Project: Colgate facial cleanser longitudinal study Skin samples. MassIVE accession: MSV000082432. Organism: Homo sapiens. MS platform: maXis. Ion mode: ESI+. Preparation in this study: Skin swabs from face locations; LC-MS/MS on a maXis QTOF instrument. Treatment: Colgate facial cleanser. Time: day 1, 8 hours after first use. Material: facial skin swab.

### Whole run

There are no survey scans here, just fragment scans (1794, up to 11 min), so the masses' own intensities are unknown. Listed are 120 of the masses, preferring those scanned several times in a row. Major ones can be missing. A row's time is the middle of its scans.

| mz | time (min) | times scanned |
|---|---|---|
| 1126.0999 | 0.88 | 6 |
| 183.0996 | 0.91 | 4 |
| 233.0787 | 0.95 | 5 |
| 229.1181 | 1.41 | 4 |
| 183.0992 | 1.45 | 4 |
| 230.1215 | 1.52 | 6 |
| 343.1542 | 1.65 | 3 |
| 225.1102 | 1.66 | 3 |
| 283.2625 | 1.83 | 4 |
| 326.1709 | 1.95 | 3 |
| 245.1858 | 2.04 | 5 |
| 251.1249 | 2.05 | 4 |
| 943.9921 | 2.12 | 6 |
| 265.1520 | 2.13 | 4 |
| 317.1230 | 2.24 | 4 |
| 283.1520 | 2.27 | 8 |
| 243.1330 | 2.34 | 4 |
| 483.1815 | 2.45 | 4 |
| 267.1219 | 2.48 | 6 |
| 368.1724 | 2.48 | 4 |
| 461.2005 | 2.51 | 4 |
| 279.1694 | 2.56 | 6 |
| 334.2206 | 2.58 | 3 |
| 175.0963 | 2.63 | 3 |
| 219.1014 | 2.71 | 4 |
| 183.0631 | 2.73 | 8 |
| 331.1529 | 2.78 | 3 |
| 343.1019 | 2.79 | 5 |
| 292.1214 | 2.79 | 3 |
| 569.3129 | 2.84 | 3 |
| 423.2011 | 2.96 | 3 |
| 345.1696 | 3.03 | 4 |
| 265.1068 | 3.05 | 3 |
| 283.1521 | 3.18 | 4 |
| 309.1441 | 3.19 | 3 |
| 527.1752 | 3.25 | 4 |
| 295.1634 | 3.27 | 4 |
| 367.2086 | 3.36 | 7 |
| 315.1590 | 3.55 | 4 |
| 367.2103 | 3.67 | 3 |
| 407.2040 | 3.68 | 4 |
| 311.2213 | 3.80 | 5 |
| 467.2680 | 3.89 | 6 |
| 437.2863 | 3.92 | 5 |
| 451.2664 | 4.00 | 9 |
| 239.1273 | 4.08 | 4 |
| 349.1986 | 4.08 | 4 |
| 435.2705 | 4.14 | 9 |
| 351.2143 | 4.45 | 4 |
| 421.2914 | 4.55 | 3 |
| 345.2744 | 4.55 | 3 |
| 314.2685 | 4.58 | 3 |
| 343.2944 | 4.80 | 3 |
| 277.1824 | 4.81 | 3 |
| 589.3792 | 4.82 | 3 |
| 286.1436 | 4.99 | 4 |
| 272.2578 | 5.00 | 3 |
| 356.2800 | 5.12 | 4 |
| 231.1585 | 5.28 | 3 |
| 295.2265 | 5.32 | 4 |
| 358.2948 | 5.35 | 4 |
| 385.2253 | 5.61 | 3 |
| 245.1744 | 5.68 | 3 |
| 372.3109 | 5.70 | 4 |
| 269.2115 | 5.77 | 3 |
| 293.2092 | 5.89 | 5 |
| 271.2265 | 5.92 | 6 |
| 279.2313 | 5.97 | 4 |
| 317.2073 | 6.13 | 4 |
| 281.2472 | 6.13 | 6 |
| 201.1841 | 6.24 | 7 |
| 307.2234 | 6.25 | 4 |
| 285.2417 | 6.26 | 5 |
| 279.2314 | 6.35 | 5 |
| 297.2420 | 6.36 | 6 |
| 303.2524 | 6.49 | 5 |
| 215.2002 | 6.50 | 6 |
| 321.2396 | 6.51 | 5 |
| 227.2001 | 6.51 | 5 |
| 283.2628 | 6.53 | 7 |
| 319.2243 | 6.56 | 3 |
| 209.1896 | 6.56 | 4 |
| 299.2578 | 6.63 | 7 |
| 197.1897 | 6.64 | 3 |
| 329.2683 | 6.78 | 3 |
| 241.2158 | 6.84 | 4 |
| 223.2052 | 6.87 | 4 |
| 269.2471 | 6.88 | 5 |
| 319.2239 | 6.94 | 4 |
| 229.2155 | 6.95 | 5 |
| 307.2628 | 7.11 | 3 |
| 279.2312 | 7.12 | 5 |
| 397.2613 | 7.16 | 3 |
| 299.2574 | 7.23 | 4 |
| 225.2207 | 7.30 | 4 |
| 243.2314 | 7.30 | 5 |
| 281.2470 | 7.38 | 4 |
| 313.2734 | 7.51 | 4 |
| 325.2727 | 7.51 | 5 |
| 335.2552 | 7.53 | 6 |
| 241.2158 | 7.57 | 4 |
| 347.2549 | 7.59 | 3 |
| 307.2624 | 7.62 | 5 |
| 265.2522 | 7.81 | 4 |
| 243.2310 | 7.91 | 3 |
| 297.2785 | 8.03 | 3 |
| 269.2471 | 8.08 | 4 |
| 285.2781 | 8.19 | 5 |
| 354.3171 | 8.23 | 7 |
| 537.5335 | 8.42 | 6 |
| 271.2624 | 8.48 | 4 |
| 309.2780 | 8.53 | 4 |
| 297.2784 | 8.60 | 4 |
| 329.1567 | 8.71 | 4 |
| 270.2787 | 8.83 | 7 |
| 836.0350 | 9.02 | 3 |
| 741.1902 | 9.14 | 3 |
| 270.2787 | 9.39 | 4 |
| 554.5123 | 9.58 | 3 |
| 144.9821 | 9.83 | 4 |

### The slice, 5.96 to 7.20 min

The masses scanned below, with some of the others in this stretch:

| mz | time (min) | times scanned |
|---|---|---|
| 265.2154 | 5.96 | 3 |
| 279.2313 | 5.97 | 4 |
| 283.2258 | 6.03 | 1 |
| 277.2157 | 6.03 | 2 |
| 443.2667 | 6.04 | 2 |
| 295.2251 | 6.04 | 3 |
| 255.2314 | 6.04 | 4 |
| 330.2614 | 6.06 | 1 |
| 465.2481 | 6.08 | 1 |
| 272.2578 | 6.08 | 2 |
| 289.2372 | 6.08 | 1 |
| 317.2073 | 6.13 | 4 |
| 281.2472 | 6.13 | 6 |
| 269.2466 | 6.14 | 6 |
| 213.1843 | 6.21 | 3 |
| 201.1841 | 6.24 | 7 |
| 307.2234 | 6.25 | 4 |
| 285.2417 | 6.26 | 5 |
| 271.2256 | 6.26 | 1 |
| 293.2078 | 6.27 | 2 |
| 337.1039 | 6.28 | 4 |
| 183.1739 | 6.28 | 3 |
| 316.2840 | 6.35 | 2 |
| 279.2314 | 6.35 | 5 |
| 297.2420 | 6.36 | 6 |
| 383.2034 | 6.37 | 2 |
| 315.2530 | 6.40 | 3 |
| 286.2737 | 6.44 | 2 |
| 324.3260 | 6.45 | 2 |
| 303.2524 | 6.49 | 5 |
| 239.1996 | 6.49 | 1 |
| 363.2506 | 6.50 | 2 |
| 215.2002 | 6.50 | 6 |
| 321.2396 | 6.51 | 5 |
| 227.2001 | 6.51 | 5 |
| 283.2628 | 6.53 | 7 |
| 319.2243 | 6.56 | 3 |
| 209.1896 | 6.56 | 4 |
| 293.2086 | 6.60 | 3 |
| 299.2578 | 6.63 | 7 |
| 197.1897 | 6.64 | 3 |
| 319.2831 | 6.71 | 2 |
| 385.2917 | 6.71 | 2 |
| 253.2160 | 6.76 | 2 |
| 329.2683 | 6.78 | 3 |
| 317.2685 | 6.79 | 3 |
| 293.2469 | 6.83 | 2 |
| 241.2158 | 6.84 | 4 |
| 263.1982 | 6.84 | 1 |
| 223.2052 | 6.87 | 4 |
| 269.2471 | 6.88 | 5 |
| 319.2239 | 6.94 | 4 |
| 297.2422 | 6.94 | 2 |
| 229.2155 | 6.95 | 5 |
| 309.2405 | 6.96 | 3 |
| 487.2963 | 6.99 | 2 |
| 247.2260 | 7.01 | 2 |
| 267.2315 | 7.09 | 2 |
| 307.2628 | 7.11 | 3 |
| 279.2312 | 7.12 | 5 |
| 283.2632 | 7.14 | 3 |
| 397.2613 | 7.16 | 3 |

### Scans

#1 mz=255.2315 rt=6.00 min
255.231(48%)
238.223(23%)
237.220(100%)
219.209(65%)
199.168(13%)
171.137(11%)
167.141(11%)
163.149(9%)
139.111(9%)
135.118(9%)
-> The ion is C16H31O2+.
Peak assignments: 139.111 C9H15O+ (loss of C7H16O) | 171.137 C10H19O2+ (loss of C6H12) | 199.168 C12H23O2+ (loss of C4H8) | 219.209 C16H27+ (loss of 2 H2O) | 237.220 C16H29O+ (loss of H2O) | 255.231 precursor

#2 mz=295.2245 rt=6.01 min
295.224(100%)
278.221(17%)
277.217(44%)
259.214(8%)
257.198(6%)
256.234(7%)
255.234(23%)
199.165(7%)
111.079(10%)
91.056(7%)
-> Tentative composition C18H31O3+.

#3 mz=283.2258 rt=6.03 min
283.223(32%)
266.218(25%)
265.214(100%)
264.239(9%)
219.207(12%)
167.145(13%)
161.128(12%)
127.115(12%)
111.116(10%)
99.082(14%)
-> Tentative composition C17H31O3+.
Peak assignments: 111.116 C8H15+ (loss of C9H16O3) | 265.214 C17H29O2+ (loss of H2O)

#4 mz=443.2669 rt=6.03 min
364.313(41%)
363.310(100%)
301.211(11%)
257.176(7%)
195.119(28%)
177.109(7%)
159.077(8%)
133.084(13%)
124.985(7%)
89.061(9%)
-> [M+H]+ of C20H42O8S; a weak lead is CCCCCCCCCCCCOCCOCCOCCOCCOS(=O)(=O)O or something close to it. A better scan would help confirm this.
Peak assignments: 195.119 C12H19S+ | 363.310 C20H43O5+ (loss of SO3)

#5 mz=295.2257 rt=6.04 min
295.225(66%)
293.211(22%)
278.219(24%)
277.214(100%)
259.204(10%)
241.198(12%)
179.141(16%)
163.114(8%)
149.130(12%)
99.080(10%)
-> Likely formula C18H30O3 ([M+H]+, ion C18H31O3+).
Peak assignments: 99.080 C6H11O+ (loss of C12H20O2) | 259.204 C18H27O+ (loss of 2 H2O) | 277.214 C18H29O2+ (loss of H2O) | 295.225 precursor

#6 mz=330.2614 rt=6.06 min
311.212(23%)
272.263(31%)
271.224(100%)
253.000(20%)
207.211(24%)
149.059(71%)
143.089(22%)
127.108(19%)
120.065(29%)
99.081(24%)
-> The ion is C18H36NO4+. A better scan would help confirm this.
Peak assignments: 99.081 C6H11O+ | 120.065 C4H10NO3+ | 149.059 C9H9O2+ | 207.211 C15H27+ (loss of C3H9NO4) | 271.224 C16H31O3+ (loss of C2H5NO)

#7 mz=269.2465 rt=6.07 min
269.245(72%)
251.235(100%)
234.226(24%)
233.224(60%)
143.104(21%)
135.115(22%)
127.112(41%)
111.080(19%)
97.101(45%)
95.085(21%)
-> The ion is C17H33O2+.
Peak assignments: 95.085 C7H11+ (loss of C10H22O2) | 97.101 C7H13+ (loss of C10H20O2) | 111.080 C7H11O+ (loss of C10H22O) | 127.112 C8H15O+ (loss of C9H18O) | 135.115 C10H15+ | 233.224 C17H29+ (loss of 2 H2O) | 251.235 C17H31O+ (loss of H2O) | 269.245 precursor
Structure candidates for C17H32O2 [M+H]+, most likely first: 6-dodecyloxan-2-one, CCCCCCCCCCCCC1CCCC(=O)O1, p=0.19 | something else, p=0.81

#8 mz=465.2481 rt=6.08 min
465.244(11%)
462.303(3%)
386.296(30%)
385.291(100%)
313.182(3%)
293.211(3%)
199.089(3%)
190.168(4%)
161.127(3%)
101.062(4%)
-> Comes out with scan 4, and the two masses fit one molecule, C20H42O8S, as [M+H]+ there and [M+Na]+ here. [M+Na]+ of C20H42O8S; a weak lead is CCCCCCCCCCCCOCCOCCOCCOCCOS(=O)(=O)O or something close to it. A better scan would help confirm this.
Peak assignments: 385.291 C20H42NaO5+ (loss of SO3) | 465.244 precursor

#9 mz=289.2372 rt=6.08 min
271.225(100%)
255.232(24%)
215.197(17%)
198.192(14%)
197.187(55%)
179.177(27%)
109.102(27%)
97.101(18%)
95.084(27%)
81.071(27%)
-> Probably MG 13:0, C16H32O4, as [M+H]+. A better scan would help confirm this.
Peak assignments: 81.071 C6H9+ | 97.101 C7H13+ (loss of C9H20O4) | 109.102 C8H13+ | 271.225 C16H31O3+ (loss of H2O)

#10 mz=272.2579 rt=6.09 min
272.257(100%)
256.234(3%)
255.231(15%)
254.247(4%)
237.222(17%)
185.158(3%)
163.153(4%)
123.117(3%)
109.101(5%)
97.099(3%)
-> The ion is C16H34NO2+.
Peak assignments: 109.101 C8H13+ | 123.117 C9H15+ | 237.222 C16H29O+ (loss of H2O + NH3) | 254.247 C16H32NO+ (loss of H2O) | 255.231 C16H31O2+ (loss of NH3) | 272.257 precursor

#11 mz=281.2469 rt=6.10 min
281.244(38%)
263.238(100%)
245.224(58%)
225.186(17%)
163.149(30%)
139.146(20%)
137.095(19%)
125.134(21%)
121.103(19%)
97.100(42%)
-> The ion is C18H33O2+. Class: Fatty Acyls.
Peak assignments: 97.100 C7H13+ (loss of C11H20O2) | 137.095 C9H13O+ (loss of C9H20O) | 163.149 C12H19+ (loss of C6H14O2) | 225.186 C14H25O2+ (loss of C4H8) | 245.224 C18H29+ (loss of 2 H2O) | 263.238 C18H31O+ (loss of H2O) | 281.244 precursor

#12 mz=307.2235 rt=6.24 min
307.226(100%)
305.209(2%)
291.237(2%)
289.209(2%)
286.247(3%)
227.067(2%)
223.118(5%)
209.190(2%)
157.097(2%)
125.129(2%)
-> The ion is C17H32NaO3+. This ion alone may not settle the call.

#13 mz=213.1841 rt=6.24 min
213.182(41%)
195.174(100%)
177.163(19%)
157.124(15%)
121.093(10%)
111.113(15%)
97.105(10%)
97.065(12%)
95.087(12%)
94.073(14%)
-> Likely formula C13H24O2 ([M+H]+, ion C13H25O2+). Class: Lactones.
Peak assignments: 97.065 C6H9O+ (loss of C7H16O) | 177.163 C13H21+ (loss of 2 H2O) | 195.174 C13H23O+ (loss of H2O) | 213.182 precursor
Structure candidates for C13H24O2 [M+H]+, most likely first: delta-Tridecalactone, CCCCCCCCC1CCCC(=O)O1, p=0.41 | something else, p=0.59

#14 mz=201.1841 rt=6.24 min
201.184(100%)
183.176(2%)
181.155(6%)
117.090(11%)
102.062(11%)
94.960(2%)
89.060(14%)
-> Likely formula C12H24O2 ([M+H]+, ion C12H25O2+).
Peak assignments: 117.090 C6H13O2+ (loss of C6H12) | 201.184 precursor
Structure candidates for C12H24O2 [M+H]+, most likely first: Hexyl hexanoate, CCCCCCOC(=O)CCCCC, p=0.35 | Octyl butyrate, CCCCCCCCOC(=O)CCC, p=0.11 | Dodecanoic acid, CCCCCCCCCCCC(=O)O, p=0.08 | something else, p=0.46

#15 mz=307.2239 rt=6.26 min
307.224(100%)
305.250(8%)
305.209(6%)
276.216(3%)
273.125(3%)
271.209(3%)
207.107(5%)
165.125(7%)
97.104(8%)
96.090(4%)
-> Tentative composition C19H31O3+. A better scan would help confirm this.

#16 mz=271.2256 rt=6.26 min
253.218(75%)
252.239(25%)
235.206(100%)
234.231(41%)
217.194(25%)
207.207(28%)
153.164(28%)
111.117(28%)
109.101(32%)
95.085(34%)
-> Likely formula C16H30O3 ([M+H]+, ion C16H31O3+).

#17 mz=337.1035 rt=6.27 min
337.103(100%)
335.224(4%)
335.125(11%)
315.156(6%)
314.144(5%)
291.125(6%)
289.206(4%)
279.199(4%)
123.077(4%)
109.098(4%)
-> Tentative composition C18H18NaO5+. This ion alone may not settle the call.

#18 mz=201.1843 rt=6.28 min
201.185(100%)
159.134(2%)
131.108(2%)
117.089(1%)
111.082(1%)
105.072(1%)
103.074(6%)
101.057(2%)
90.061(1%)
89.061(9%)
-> The ion is C12H25O2+. A better scan would help confirm this.

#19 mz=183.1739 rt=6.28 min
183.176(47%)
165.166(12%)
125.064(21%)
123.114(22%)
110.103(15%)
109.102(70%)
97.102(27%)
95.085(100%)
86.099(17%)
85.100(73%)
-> Appears at about the same time as scan 14, and the two masses fit one molecule, C12H24O2, as [M+H]+ there and [M+H-H2O]+ here. That would make the ion C12H23O+.

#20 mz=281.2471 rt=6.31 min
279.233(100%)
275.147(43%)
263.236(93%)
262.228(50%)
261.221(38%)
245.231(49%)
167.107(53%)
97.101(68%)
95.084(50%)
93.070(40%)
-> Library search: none. Tentative formulas, best first: C18H33O2+, score 0.85. If C18H33O2+: assigned product ions: 263.236 C18H31O+, 167.107 C10H15O2+, 97.101 C7H13+, 93.070 C7H9+. Mass differences fit H2O to 263.236.

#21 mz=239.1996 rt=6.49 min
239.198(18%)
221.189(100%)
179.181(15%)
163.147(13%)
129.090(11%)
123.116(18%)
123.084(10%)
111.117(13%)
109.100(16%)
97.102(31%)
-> Likely formula C15H26O2 ([M+H]+, ion C15H27O2+).
Peak assignments: 97.102 C7H13+ (loss of C8H14O2) | 109.100 C8H13+ (loss of C7H14O2) | 111.117 C8H15+ (loss of C7H12O2) | 123.116 C9H15+ (loss of C6H12O2) | 129.090 C7H13O2+ (loss of C8H14) | 163.147 C12H19+ (loss of C3H8O2) | 221.189 C15H25O+ (loss of H2O) | 239.198 precursor

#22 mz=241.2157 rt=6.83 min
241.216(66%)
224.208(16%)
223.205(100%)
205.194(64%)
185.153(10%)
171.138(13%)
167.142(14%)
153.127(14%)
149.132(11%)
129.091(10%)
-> Level 3: related to the [M+H]+ ion of gamma-Dodecalactone, CCCCCCCCC1CCC(=O)O1, with +C3H6 (+42.0470 Da). (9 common, 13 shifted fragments) Formula C15H28O2, [M+H]+. The link is tentative.
Peak assignments: 129.091 C7H13O2+ (loss of C8H16) | 153.127 C10H17O+ (loss of C5H12O) | 167.142 C11H19O+ (loss of C4H10O) | 171.138 C10H19O2+ (loss of C5H10) | 185.153 C11H21O2+ (loss of C4H8) | 205.194 C15H25+ (loss of 2 H2O) | 223.205 C15H27O+ (loss of H2O) | 241.216 precursor

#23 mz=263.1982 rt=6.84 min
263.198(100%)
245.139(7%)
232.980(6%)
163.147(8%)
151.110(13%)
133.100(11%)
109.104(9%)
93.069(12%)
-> Comes out with scan 22, and the two masses fit one molecule, C15H28O2, as [M+H]+ there and [M+Na]+ here. That would make the ion C15H28NaO2+.
Peak assignments: 93.069 C7H9+ | 133.100 C10H13+ | 151.110 C8H16NaO+ (loss of C7H12O) | 163.147 C12H19+ | 263.198 precursor

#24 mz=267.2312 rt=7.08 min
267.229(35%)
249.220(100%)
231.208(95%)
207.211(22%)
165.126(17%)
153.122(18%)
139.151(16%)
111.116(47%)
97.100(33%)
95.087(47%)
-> The ion is C17H31O2+.
Peak assignments: 95.087 C7H11+ (loss of C10H20O2) | 97.100 C7H13+ (loss of C10H18O2) | 111.116 C8H15+ (loss of C9H16O2) | 165.126 C11H17O+ (loss of C6H14O) | 207.211 C15H27+ (loss of C2H4O2) | 249.220 C17H29O+ (loss of H2O) | 267.229 precursor
Structure candidates for C17H30O2 [M+H]+, most likely first: 5-[(Z)-tridec-5-enyl]oxolan-2-one, CCCCCCCC=CCCCCC1CCC(=O)O1, p=0.04 | something else, p=0.96

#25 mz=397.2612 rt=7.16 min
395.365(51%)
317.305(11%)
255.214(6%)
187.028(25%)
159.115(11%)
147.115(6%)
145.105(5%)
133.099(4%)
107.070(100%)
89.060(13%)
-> Likely formula C19H40O6S ([M+H]+, ion C19H41O6S+).
Peak assignments: 89.060 C4H9O2+ | 107.070 C4H11O3+ | 145.105 C8H17S+ | 159.115 C12H15+ | 187.028 C4H11O6S+ | 255.214 C16H31S+ | 317.305 C19H41O3+ (loss of SO3)
Structure candidates for C19H40O6S [M+H]+, most likely first: 2-(2-pentadecoxyethoxy)ethyl hydrogen sulfate, CCCCCCCCCCCCCCCOCCOCCOS(=O)(=O)O, p=0.41 | something else, p=0.59

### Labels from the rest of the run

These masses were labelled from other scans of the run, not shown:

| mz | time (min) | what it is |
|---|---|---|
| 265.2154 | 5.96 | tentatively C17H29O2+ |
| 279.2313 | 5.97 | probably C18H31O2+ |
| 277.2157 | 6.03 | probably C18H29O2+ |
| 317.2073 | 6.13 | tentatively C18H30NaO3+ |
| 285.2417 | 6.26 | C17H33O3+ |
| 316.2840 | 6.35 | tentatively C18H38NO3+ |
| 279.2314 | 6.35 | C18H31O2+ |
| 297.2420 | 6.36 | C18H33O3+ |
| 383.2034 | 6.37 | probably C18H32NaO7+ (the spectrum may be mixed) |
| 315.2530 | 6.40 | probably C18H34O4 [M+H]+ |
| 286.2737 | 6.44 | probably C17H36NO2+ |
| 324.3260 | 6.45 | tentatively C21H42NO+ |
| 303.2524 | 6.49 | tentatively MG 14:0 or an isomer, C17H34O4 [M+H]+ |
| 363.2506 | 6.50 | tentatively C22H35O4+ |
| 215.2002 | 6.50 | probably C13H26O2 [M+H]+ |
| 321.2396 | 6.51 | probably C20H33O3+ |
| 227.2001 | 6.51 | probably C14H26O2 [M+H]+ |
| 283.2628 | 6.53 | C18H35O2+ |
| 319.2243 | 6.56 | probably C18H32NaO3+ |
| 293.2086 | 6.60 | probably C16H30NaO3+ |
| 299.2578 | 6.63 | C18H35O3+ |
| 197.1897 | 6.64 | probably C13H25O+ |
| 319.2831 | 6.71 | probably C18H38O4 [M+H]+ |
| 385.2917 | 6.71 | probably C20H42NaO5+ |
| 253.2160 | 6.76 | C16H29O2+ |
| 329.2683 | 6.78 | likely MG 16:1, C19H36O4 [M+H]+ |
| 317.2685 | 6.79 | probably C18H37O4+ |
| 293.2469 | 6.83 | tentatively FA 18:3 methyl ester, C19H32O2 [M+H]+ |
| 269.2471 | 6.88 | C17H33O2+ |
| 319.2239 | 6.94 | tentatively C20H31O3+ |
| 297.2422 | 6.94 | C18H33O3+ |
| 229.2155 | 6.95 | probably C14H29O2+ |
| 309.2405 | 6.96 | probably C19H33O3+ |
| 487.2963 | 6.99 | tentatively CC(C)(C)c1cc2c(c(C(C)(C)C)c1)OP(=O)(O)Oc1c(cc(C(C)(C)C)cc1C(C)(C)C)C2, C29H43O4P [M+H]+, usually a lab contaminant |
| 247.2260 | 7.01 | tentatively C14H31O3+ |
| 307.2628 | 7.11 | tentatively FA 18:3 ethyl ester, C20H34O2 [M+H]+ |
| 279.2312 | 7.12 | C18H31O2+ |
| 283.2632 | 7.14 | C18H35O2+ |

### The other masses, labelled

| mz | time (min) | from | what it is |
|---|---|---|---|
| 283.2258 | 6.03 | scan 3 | tentatively C17H31O3+ |
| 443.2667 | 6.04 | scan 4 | tentatively CCCCCCCCCCCCOCCOCCOCCOCCOS(=O)(=O)O or an isomer, C20H42O8S [M+H]+, usually a lab contaminant |
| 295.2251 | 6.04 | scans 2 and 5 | probably C18H30O3 [M+H]+ |
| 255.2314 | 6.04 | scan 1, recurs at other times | C16H31O2+ (perhaps background, or a peak's tail) |
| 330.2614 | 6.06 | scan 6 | probably C18H36NO4+ |
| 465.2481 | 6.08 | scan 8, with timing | probably [M+Na]+ of the molecule that gives 443.2667 (tentatively CCCCCCCCCCCCOCCOCCOCCOCCOS(=O)(=O)O or an isomer), usually a lab contaminant |
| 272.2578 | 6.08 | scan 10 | C16H34NO2+ |
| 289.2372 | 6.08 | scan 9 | likely MG 13:0, C16H32O4 [M+H]+, often an added standard |
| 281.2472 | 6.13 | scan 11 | C18H33O2+ |
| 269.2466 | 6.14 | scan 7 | C17H33O2+ |
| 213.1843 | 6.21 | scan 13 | probably C13H24O2 [M+H]+ |
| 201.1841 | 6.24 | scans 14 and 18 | probably C12H24O2 [M+H]+ |
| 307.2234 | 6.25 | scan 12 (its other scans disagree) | probably C17H32NaO3+ |
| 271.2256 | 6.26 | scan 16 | probably C16H30O3 [M+H]+ |
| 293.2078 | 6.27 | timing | probably [M+Na]+ of the molecule that gives 271.2256 (C16H30O3) |
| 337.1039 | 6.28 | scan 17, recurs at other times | tentatively C18H18NaO5+ (perhaps background, or a peak's tail) |
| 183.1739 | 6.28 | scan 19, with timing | probably [M+H-H2O]+ of the molecule that gives 201.1841 (C12H24O2) |
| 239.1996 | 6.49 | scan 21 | probably C15H26O2 [M+H]+ |
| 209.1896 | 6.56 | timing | probably [M+H-H2O]+ of the molecule that gives 227.2001 (C14H26O2) |
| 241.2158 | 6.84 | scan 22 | probably C15H28O2 [M+H]+ |
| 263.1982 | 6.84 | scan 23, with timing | probably [M+Na]+ of the molecule that gives 241.2158 (C15H28O2) |
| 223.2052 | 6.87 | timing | probably [M+H-H2O]+ of the molecule that gives 241.2158 (C15H28O2) |
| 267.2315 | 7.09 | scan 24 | C17H31O2+, in a PEG-type series, so probably a contaminant |
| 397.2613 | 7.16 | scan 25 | probably C19H40O6S [M+H]+ |

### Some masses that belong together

- At 6.04 min, 2 masses probably come from one molecule, tentatively CCCCCCCCCCCCOCCOCCOCCOCCOS(=O)(=O)O or an isomer (C20H42O8S), usually a lab contaminant: 443.2667 [M+H]+ and 465.2481 [M+Na]+.
- At 6.24 min, 2 masses probably come from one molecule, C12H24O2: 201.1841 [M+H]+ and 183.1739 [M+H-H2O]+.
- At 6.26 min, 2 masses probably come from one molecule, C16H30O3: 271.2256 [M+H]+ and 293.2078 [M+Na]+.
- At 6.51 min, 2 masses probably come from one molecule, C14H26O2: 227.2001 [M+H]+ and 209.1896 [M+H-H2O]+.
- At 6.84 min, 3 masses probably come from one molecule, C15H28O2: 241.2158 [M+H]+, 263.1982 [M+Na]+ and 223.2052 [M+H-H2O]+.